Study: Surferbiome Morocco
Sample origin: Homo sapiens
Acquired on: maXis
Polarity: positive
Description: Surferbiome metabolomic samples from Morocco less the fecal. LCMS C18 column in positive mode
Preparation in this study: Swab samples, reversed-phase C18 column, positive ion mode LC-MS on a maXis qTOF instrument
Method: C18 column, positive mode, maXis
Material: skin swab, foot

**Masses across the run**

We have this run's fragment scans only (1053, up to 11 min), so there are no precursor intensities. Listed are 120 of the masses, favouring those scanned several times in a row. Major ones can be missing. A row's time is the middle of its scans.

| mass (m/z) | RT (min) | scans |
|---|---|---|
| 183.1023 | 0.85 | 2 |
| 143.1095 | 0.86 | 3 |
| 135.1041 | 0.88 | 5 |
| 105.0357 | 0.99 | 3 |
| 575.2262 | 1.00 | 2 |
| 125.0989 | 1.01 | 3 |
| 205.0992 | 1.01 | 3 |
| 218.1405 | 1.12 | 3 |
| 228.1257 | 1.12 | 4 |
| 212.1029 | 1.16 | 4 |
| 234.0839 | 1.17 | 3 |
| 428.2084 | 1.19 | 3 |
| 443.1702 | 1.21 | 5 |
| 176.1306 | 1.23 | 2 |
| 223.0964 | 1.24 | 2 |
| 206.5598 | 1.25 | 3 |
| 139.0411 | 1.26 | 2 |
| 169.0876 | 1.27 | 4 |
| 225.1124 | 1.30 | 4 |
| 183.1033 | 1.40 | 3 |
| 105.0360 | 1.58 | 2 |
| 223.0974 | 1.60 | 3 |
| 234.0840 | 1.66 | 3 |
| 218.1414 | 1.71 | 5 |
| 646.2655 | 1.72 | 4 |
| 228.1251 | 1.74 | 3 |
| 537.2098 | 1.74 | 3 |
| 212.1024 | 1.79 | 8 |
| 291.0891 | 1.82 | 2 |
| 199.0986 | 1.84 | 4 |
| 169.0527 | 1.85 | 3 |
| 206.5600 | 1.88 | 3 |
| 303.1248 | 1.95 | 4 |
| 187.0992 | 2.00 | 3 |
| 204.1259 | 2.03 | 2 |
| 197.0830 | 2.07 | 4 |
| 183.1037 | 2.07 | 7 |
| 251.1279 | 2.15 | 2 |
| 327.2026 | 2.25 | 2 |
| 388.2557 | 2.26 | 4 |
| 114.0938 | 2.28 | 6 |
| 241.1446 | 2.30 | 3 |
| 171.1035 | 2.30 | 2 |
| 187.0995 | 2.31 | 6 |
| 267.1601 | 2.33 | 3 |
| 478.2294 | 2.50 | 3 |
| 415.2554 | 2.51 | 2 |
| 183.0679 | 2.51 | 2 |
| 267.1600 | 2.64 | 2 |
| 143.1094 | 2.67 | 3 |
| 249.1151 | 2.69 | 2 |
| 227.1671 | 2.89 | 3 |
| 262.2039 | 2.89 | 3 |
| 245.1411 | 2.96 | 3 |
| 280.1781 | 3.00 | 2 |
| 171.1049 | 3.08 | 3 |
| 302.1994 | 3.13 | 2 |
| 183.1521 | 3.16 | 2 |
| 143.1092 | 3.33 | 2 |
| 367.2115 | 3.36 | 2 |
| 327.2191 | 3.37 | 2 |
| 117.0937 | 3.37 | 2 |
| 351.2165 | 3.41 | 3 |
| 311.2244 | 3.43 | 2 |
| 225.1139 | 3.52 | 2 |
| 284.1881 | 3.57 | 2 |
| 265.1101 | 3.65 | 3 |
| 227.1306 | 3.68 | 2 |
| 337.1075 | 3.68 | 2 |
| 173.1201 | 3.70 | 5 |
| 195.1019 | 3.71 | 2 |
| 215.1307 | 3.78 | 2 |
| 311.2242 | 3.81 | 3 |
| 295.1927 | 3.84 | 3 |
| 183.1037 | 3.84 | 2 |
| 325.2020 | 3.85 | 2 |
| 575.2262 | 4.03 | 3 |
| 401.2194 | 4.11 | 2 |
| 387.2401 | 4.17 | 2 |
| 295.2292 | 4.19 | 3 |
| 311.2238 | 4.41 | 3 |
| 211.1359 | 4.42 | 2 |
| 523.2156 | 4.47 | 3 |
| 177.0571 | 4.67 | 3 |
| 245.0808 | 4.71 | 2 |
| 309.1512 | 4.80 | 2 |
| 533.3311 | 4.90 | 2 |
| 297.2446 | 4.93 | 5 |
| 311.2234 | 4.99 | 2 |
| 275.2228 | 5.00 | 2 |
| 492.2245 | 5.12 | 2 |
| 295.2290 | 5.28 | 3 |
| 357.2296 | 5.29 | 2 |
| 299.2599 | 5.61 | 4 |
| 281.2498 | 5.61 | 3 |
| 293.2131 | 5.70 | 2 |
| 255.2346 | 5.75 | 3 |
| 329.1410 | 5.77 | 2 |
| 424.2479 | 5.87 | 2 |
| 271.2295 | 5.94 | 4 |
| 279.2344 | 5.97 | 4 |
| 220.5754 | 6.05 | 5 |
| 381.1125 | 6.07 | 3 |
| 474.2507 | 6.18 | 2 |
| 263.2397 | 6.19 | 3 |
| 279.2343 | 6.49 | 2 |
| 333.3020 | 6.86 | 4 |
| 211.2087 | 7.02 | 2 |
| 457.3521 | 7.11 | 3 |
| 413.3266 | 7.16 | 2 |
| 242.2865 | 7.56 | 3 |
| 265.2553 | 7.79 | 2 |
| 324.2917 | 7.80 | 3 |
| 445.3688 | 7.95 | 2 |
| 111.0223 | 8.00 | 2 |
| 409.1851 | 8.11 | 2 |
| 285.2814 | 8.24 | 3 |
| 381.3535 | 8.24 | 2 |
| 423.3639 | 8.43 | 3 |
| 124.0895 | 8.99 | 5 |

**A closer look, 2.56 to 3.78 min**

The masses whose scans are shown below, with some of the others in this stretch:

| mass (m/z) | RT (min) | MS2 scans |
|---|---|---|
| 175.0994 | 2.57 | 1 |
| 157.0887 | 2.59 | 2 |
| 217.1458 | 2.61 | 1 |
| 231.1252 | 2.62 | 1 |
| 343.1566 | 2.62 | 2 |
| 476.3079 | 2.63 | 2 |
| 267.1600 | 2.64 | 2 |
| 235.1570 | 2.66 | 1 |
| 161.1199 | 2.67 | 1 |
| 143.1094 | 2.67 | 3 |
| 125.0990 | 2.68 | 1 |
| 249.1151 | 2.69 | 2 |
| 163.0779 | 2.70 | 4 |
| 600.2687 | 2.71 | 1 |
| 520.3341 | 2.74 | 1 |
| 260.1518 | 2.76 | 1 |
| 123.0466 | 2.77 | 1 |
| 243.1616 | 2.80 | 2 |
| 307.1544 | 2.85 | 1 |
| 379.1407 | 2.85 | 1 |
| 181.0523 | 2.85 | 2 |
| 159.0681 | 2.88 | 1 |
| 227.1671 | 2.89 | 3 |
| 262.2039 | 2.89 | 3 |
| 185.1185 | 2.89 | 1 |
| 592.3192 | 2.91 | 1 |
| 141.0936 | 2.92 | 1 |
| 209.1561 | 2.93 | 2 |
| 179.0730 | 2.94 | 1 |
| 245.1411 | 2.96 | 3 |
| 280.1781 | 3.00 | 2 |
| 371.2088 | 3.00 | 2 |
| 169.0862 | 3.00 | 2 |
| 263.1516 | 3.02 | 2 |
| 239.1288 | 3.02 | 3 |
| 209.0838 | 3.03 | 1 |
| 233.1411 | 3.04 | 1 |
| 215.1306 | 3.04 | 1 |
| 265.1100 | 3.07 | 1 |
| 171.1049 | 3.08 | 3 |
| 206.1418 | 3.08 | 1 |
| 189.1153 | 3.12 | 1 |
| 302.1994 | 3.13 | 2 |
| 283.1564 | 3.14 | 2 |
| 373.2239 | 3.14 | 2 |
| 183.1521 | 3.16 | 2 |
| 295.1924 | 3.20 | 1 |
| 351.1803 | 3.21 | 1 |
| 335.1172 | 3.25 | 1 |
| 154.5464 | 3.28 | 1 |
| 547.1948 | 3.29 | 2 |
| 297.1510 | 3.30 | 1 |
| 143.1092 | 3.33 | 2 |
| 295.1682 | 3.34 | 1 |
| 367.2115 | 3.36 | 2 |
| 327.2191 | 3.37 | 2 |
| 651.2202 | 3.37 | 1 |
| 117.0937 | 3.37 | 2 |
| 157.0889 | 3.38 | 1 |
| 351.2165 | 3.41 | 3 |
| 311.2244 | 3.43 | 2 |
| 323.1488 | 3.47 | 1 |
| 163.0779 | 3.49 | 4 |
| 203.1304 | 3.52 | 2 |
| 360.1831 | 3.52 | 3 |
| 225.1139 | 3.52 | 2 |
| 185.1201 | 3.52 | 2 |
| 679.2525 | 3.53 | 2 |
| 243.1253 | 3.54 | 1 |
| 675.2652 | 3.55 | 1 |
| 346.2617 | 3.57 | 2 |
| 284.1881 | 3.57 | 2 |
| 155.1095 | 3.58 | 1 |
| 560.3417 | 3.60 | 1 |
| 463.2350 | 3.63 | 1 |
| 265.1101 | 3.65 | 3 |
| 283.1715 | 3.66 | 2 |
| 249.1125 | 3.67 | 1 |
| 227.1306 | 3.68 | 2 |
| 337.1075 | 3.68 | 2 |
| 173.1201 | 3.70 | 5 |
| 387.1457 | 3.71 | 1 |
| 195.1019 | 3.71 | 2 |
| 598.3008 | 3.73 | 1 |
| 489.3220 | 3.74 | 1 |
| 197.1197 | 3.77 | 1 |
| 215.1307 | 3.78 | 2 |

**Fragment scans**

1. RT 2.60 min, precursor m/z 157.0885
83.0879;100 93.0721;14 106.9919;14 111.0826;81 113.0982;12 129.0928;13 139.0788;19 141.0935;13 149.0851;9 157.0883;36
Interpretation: Composition C8H13O3+; not identified further. Estimated probability 1.00.
Chance of each structure:
- Suberic acid, O=C(O)CCCCCCC(=O)O as [M+H-H2O]+ (14%)
- 3,3,5-trimethyloxane-2,6-dione, CC1CC(C)(C)C(=O)OC1=O as [M+H]+ (7%)
- 3,3,5,5-tetramethyloxolane-2,4-dione, CC1(C)OC(=O)C(C)(C)C1=O as [M+H]+ (4%)
- not listed (75%)
Annotated peaks:
- 83.0879 C6H11+ (loss of C2H2O3)
- 93.0721 C7H9+ (loss of CH2O2 + H2O)
- 111.0826 C7H11O+ (loss of CH2O2)
- 113.0982 C7H13O+ (loss of CO2)
- 129.0928 C7H13O2+ (loss of CO)
- 157.0883 C8H13O3+ precursor

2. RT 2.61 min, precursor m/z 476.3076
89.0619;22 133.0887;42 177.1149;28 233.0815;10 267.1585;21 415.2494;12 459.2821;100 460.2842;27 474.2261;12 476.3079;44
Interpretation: [M+NH4]+ of C20H42O11, probably decaethylene glycol, OCCOCCOCCOCCOCCOCCOCCOCCOCCOCCO. Estimated probability 0.85.
Chance of each structure for C20H42O11 [M+NH4]+:
- decaethylene glycol, OCCOCCOCCOCCOCCOCCOCCOCCOCCOCCO (85%)
- not listed (15%)
Annotated peaks:
- 89.0619 C4H9O2+
- 133.0887 C6H13O3+
- 177.1149 C8H17O4+
- 233.0815 C13H13O4+
- 459.2821 C20H43O11+ (loss of NH3)
- 476.3079 C20H46NO11+ precursor

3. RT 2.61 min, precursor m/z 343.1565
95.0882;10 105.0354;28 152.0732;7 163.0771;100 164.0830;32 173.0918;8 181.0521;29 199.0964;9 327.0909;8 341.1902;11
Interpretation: [M+H]+ of C20H22O5; probably Di(propylene glycol) dibenzoate, CC(COCC(C)OC(=O)c1ccccc1)OC(=O)c1ccccc1 or a near isomer. Estimated probability 0.74.
Chance of each structure for C20H22O5 [M+H]+:
- Di(propylene glycol) dibenzoate, CC(COCC(C)OC(=O)c1ccccc1)OC(=O)c1ccccc1 (43%)
- 3-(3-benzoyloxypropoxy)propyl benzoate, O=C(OCCCOCCCOC(=O)c1ccccc1)c1ccccc1 (7%)
- 2-(2-benzoyloxypropoxy)propyl benzoate, CC(COC(=O)c1ccccc1)OCC(C)OC(=O)c1ccccc1 (7%)
- not listed (43%)
Annotated peaks:
- 105.0354 C7H5O+
- 163.0771 C10H11O2+
- 181.0521 C9H9O4+
- 199.0964 C10H15O4+

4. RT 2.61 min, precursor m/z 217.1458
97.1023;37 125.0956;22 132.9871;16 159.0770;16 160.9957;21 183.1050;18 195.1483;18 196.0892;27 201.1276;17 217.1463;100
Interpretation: Best ion formula, uncertain: C11H21O4+. A better scan would help confirm this. Much of the strong signal is not assigned to this ion.

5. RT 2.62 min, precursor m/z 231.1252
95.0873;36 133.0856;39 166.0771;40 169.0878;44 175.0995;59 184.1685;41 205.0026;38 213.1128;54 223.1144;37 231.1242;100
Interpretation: Best ion formula, uncertain: C11H19O5+. A better scan would help confirm this.

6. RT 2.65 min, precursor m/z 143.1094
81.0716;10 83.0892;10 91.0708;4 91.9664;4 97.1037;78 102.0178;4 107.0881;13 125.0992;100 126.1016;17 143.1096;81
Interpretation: Mass differences fit H2O to 125.0992, 2 H2O to 107.0881, CH2O2 to 97.1037, C2H4O2 to 83.0892. Fragments with one fitting formula: 97.1037 C7H13+, 81.0716 C6H9+. Formula: undetermined. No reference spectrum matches.

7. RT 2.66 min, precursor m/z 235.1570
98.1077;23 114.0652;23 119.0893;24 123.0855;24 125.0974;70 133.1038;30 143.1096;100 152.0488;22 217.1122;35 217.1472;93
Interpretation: Mass differences fit H2O to 217.1472. Tentative formulas, best first: C11H23O5+, score 0.71. The first would be C11H22O5 as [M+H]+. If C11H23O5+: peaks explained: 217.1472 C11H21O4+, 143.1096 C8H15O2+, 133.1038 C10H13+, 125.0974 C8H13O+. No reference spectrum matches.

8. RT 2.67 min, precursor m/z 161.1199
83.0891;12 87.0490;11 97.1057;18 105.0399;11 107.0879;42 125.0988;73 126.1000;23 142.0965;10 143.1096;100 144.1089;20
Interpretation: Composition C8H17O3+; not identified further. A better scan would help confirm this.

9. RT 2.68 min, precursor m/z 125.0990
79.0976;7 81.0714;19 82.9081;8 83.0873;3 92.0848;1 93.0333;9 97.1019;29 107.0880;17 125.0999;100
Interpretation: Mass differences fit H2O to 107.0880. Fragments with one fitting formula: 107.0880 C8H11+, 83.0873 C6H11+, 81.0714 C6H9+. Formula: undetermined. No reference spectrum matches.

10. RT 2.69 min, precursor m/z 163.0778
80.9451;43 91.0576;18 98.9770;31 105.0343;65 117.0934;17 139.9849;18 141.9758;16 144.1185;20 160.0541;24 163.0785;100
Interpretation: Best ion formula, uncertain: C10H11O2+. A better scan would help confirm this.

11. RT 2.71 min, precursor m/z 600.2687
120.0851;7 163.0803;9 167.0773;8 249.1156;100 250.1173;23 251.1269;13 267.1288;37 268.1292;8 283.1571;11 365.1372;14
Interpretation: Composition C28H42NO13+; not identified further. Estimated probability 1.00. Likely class: Lignan glycosides.
Annotated peaks:
- 249.1156 C14H17O4+
- 283.1571 C15H23O5+

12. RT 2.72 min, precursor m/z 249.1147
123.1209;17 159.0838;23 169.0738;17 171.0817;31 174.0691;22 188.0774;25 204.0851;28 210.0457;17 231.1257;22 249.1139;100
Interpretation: Best ion formula, uncertain: C14H17O4+. A better scan would help confirm this. Much of the strong signal is not assigned to this ion.

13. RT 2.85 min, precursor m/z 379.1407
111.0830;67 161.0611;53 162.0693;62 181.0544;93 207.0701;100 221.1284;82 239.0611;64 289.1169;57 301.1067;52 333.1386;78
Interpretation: Best ion formula, uncertain: C19H23O8+. This spectrum alone may not be enough to confirm it. Much of the strong signal is not assigned to this ion.

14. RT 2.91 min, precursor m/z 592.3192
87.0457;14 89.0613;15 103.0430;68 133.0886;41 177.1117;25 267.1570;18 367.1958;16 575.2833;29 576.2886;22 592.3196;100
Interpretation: Fragments with one fitting formula: 89.0613 C4H9O2+, 87.0457 C4H7O2+. Commonly read as 89.0613 (polyethylene glycol unit), though other structures fit. Formula: undetermined. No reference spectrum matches.

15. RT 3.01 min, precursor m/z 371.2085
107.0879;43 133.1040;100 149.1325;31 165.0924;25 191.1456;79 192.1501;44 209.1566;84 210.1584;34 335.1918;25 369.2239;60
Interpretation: Best ion formula, uncertain: C19H31O7+. A better scan would help confirm this.

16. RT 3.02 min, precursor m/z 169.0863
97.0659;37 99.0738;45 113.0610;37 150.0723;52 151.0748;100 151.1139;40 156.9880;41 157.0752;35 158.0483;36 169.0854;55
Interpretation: Mass differences fit H2O to 151.0748. Formula: undetermined. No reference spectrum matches.

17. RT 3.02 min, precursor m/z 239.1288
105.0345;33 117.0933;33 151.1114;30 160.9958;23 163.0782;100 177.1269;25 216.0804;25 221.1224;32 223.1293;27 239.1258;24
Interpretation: Best ion formula, uncertain: C13H19O4+.

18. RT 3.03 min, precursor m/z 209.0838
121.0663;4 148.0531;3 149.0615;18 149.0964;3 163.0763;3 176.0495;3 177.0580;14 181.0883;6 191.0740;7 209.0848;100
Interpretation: Ion C11H13O4+, likely [M+H]+ of C11H12O4; structure open. Estimated probability 0.89.
Chance of each structure for C11H12O4 [M+H]+:
- Sinapaldehyde, COc1cc(C=CC=O)cc(OC)c1O (32%)
- Methyl ferulate, COC(=O)C=Cc1ccc(O)c(OC)c1 (4%)
- not listed (64%)
Annotated peaks:
- 121.0663 C8H9O+ (loss of C3H4O3)
- 149.0615 C9H9O2+ (loss of C2H4O2)
- 163.0763 C10H11O2+ (loss of CH2O2)
- 177.0580 C10H9O3+ (loss of CH4O)
- 181.0883 C10H13O3+ (loss of CO)
- 209.0848 C11H13O4+ precursor

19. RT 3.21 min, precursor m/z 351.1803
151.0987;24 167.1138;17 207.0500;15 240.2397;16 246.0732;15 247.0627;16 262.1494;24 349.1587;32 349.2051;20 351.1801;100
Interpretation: Best ion formula, uncertain: C17H28NaO6+. This spectrum alone may not be enough to confirm it.

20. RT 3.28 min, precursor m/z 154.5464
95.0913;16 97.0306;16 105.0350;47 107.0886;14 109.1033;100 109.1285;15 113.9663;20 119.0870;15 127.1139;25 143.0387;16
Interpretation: Formula: undetermined. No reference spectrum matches.

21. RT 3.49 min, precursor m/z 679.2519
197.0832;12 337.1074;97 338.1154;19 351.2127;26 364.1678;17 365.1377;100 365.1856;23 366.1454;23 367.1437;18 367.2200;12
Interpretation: Best ion formula, uncertain: C35H35N8O5S+. Estimated probability 0.57.
Chance of each structure for C35H34N8O5S [M+H]+:
- [C-]#[N+]C(=Cc1cc2c(s1)-c1ccc(N(C)CCOC(=O)NCc3ccc(COc4nc(N)nc5nc[nH]c45)cc3)cc1C2(C)C)C(=O)OC (20%)
- COC(=O)C(C#N)=Cc1cc2c(s1)-c1ccc(N(C)CCOC(=O)NCc3ccc(COc4nc(N)nc5nc[nH]c45)cc3)cc1C2(C)C (6%)
- not listed (74%)

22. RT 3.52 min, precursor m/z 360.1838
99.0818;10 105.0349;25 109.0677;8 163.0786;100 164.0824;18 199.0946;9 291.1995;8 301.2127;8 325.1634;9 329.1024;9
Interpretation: Best ion formula, uncertain: C20H26NO5+. Much of the strong signal is not assigned to this ion.

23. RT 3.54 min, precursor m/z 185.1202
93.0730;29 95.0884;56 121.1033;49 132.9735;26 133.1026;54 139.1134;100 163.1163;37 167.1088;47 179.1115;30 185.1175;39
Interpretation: Best ion formula, uncertain: C10H17O3+. Much of the strong signal is not assigned to this ion.

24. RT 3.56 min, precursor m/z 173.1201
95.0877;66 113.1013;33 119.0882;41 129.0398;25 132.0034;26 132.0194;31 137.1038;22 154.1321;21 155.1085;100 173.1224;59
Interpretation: Mass differences fit H2O to 155.1085, 3 H2O to 119.0882. Tentative formulas, best first: C9H17O3+, score 0.63. The first would be C9H16O3 as [M+H]+. If C9H17O3+: fragments: 155.1085 C9H15O2+, 119.0882 C9H11+, 95.0877 C7H11+. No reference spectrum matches.

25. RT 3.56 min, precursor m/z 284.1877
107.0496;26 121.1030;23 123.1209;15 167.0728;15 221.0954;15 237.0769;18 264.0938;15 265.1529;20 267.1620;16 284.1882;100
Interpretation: Best ion formula, uncertain: C15H26NO4+.

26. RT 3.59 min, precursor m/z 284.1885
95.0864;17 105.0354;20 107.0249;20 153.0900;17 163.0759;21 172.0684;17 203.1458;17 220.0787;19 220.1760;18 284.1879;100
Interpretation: Best ion formula, uncertain: C15H26NO4+. A better scan would help confirm this.

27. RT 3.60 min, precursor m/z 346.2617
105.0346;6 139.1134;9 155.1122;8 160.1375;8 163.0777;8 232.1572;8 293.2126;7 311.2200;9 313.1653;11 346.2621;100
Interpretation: Best ion formula, uncertain: C18H36NO5+. A better scan would help confirm this.

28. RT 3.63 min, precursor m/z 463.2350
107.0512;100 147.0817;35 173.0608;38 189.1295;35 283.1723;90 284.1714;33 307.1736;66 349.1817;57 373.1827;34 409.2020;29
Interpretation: Ion C25H35O8+, likely [M+H]+ of C25H34O8; structure open. Estimated probability 0.94.
Chance of each structure for C25H34O8 [M+H]+:
- OCC1OC(OC(CCCCc2ccc(O)cc2)CCc2ccc(O)cc2)C(O)C(O)C1O (10%)
- not listed (90%)
Annotated peaks:
- 107.0512 C7H7O+
- 147.0817 C10H11O+
- 173.0608 C11H9O2+
- 189.1295 C13H17O+
- 283.1723 C19H23O2+
- 349.1817 C23H25O3+
- 373.1827 C25H25O3+
- 409.2020 C25H29O5+ (loss of 3 H2O)

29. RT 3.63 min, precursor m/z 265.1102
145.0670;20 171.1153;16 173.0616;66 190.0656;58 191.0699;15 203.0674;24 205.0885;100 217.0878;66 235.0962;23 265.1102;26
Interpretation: Best ion formula, uncertain: C14H17O5+. Estimated probability 0.63.
Annotated peaks:
- 145.0670 C10H9O+
- 173.0616 C11H9O2+ (loss of C3H8O3)
- 205.0885 C12H13O3+ (loss of C2H4O2)
- 217.0878 C13H13O3+ (loss of CH4O2)
- 235.0962 C13H15O4+ (loss of CH2O)
- 265.1102 C14H17O5+ precursor

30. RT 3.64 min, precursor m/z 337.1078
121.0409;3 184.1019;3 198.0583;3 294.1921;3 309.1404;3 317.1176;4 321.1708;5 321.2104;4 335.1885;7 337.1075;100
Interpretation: Composition C18H18NaO5+; not identified further. Another ion of the same compound would help confirm this.

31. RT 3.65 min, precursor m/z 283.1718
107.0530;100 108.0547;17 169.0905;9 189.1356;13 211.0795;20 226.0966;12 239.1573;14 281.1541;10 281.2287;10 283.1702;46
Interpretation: Best ion formula, uncertain: C19H23O2+. A better scan would help confirm this. Much of the strong signal is not assigned to this ion.

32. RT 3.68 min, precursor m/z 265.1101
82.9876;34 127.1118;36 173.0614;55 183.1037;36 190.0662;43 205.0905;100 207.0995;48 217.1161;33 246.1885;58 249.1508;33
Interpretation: Best ion formula, uncertain: C14H17O5+. A better scan would help confirm this. Much of the strong signal is not assigned to this ion.

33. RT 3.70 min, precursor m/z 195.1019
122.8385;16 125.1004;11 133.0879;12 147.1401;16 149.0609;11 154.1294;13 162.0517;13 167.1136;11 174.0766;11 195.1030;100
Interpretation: Best ion formula, uncertain: C11H15O3+. A better scan would help confirm this.

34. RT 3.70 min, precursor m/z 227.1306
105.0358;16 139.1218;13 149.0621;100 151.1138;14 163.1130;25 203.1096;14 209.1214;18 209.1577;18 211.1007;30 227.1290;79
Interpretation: Best ion formula, uncertain: C12H19O4+. Estimated probability 0.57.
Annotated peaks:
- 105.0358 C7H5O+
- 149.0621 C9H9O2+
- 151.1138 C10H15O+ (loss of C2H4O3)
- 163.1130 C11H15O+ (loss of CH2O2 + H2O)
- 227.1290 C12H19O4+ precursor

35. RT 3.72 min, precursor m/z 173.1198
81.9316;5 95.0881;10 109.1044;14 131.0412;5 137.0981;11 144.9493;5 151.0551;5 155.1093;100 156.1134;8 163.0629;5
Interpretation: Ion C9H17O3+, likely [M+H]+ of C9H16O3; structure open. A better scan would help confirm this. Estimated probability 0.89.
Chance of each structure for C9H16O3 [M+H]+:
- Hexacyclonate, O=C(O)CC1(CO)CCCCC1 (20%)
- 6-(2-hydroxybutyl)oxan-2-one, CCC(O)CC1CCCC(=O)O1 (7%)
- FA 9:1+1O, O=CCCCCCCCC(=O)O (7%)
- 8-oxo-nonanoic acid, CC(=O)CCCCCCC(=O)O (6%)
- not listed (60%)
Annotated peaks:
- 137.0981 C9H13O+ (loss of 2 H2O)
- 155.1093 C9H15O2+ (loss of H2O)

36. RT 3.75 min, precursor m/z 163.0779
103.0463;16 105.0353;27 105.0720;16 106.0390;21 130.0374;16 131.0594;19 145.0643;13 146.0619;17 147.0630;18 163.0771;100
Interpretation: Best ion formula, uncertain: C10H11O2+. A better scan would help confirm this.

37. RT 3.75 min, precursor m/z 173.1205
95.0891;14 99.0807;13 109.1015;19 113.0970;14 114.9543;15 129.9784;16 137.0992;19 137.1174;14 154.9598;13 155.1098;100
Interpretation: Mass differences fit H2O to 155.1098, 2 H2O to 137.0992. Formula: undetermined. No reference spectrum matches.

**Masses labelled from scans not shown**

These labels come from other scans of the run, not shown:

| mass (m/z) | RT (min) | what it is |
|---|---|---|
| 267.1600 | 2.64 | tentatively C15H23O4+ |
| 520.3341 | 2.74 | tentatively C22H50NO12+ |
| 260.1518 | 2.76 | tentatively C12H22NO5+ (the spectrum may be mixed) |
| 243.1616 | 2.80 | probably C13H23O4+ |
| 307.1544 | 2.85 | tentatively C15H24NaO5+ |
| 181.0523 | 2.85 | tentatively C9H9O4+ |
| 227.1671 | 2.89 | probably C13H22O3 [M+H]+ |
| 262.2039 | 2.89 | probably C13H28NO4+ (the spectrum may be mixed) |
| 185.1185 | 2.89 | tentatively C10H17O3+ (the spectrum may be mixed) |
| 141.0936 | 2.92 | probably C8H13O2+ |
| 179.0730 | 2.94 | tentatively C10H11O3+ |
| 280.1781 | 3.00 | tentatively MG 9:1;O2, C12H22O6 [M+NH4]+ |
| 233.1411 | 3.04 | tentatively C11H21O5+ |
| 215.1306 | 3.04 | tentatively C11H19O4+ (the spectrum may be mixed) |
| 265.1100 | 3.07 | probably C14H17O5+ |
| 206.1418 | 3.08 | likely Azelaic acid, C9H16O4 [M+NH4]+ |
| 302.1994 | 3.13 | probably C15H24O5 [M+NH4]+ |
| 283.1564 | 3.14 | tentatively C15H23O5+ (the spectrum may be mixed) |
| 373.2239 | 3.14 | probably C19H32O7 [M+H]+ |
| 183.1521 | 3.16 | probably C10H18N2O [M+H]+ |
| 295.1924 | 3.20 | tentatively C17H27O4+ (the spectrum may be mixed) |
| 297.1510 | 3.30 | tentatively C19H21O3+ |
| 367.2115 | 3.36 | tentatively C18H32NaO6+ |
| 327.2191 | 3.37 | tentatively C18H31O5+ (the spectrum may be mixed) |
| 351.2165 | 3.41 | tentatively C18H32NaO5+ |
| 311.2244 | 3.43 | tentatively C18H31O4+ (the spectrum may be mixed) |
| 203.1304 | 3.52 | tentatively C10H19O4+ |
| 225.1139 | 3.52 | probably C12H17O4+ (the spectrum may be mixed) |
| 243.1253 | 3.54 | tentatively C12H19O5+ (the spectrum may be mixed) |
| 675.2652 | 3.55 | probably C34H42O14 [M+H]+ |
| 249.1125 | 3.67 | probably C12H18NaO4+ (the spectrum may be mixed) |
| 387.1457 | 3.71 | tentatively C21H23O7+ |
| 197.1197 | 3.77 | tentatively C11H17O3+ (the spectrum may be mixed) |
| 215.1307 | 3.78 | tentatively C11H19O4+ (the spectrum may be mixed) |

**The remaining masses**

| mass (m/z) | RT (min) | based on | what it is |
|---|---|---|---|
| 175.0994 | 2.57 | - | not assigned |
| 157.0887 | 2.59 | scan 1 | C8H13O3+ |
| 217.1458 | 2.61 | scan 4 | tentatively C11H21O4+ (the spectrum may be mixed) |
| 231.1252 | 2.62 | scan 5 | tentatively C11H19O5+ |
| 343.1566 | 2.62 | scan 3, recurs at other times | likely Di(propylene glycol) dibenzoate or an isomer, C20H22O5 [M+H]+, usually a lab contaminant (perhaps background, or a peak's tail) |
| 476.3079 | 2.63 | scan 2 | likely decaethylene glycol, C20H42O11 [M+NH4]+, usually a lab contaminant |
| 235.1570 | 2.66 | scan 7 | not assigned |
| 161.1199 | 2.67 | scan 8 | probably C8H17O3+ |
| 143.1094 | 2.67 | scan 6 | not assigned |
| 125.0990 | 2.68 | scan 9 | not assigned |
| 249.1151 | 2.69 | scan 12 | tentatively C14H17O4+ (the spectrum may be mixed) |
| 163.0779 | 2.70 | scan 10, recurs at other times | tentatively C10H11O2+ (perhaps background, or a peak's tail) |
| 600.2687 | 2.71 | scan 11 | C28H42NO13+ |
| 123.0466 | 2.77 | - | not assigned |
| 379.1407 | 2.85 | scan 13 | tentatively C19H23O8+ (the spectrum may be mixed) |
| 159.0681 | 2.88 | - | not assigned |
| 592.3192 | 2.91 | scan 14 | not assigned |
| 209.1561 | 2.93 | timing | probably [M+H-H2O]+ of the molecule that gives 227.1671 (C13H22O3) |
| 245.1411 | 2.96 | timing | probably [M+H-H2O]+ of the molecule that gives 280.1781 (tentatively MG 9:1;O2) |
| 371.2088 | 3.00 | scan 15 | tentatively C19H31O7+ |
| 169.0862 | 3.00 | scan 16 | not assigned |
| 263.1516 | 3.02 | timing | probably [M+H]+ of the molecule that gives 280.1781 (tentatively MG 9:1;O2) |
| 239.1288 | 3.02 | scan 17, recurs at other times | tentatively C13H19O4+ (perhaps background, or a peak's tail) |
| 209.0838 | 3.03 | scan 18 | probably C11H12O4 [M+H]+ |
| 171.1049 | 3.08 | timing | probably [M+H-H2O]+ of the molecule that gives 206.1418 (likely Azelaic acid) |
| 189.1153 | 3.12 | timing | probably [M+H]+ of the molecule that gives 206.1418 (likely Azelaic acid) |
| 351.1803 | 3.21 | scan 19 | tentatively C17H28NaO6+ |
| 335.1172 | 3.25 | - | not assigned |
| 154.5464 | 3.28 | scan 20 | not assigned |
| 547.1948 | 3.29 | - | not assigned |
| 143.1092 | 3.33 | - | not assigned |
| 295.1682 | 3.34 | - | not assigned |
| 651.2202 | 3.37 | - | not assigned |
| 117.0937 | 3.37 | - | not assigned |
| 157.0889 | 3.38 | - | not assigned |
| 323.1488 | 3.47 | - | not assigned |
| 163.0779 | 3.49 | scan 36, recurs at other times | tentatively C10H11O2+ (perhaps background, or a peak's tail) |
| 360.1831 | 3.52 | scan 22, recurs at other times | tentatively C20H26NO5+ (the spectrum may be mixed) (perhaps background, or a peak's tail) |
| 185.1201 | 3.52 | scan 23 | tentatively C10H17O3+ (the spectrum may be mixed) |
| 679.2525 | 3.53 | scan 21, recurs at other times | tentatively C35H35N8O5S+ (perhaps background, or a peak's tail) |
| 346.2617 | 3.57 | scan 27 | tentatively C18H36NO5+ |
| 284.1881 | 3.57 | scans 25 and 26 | tentatively C15H26NO4+ |
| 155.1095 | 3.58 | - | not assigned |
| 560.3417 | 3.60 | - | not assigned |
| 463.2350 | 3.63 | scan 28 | probably C25H34O8 [M+H]+ |
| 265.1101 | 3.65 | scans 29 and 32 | tentatively C14H17O5+ |
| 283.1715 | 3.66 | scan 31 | tentatively C19H23O2+ (the spectrum may be mixed) |
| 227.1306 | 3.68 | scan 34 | tentatively C12H19O4+ |
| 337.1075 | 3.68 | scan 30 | probably C18H18NaO5+ |
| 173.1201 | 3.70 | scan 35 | probably C9H16O3 [M+H]+ |
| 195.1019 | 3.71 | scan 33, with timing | tentatively C11H15O3+, though it may just be [M+Na]+ of the molecule that gives 173.1201 (C9H16O3) |
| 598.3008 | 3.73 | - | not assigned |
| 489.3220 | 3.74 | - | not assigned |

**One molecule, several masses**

- At 2.89 min, 2 masses probably come from one molecule, C13H22O3: 227.1671 [M+H]+ and 209.1561 [M+H-H2O]+.
- At 3.00 min, 3 masses probably come from one molecule, tentatively MG 9:1;O2 (C12H22O6): 280.1781 [M+NH4]+, 263.1516 [M+H]+ and 245.1411 [M+H-H2O]+.
- At 3.08 min, 3 masses probably come from one molecule, likely Azelaic acid (C9H16O4): 206.1418 [M+NH4]+, 189.1153 [M+H]+ and 171.1049 [M+H-H2O]+.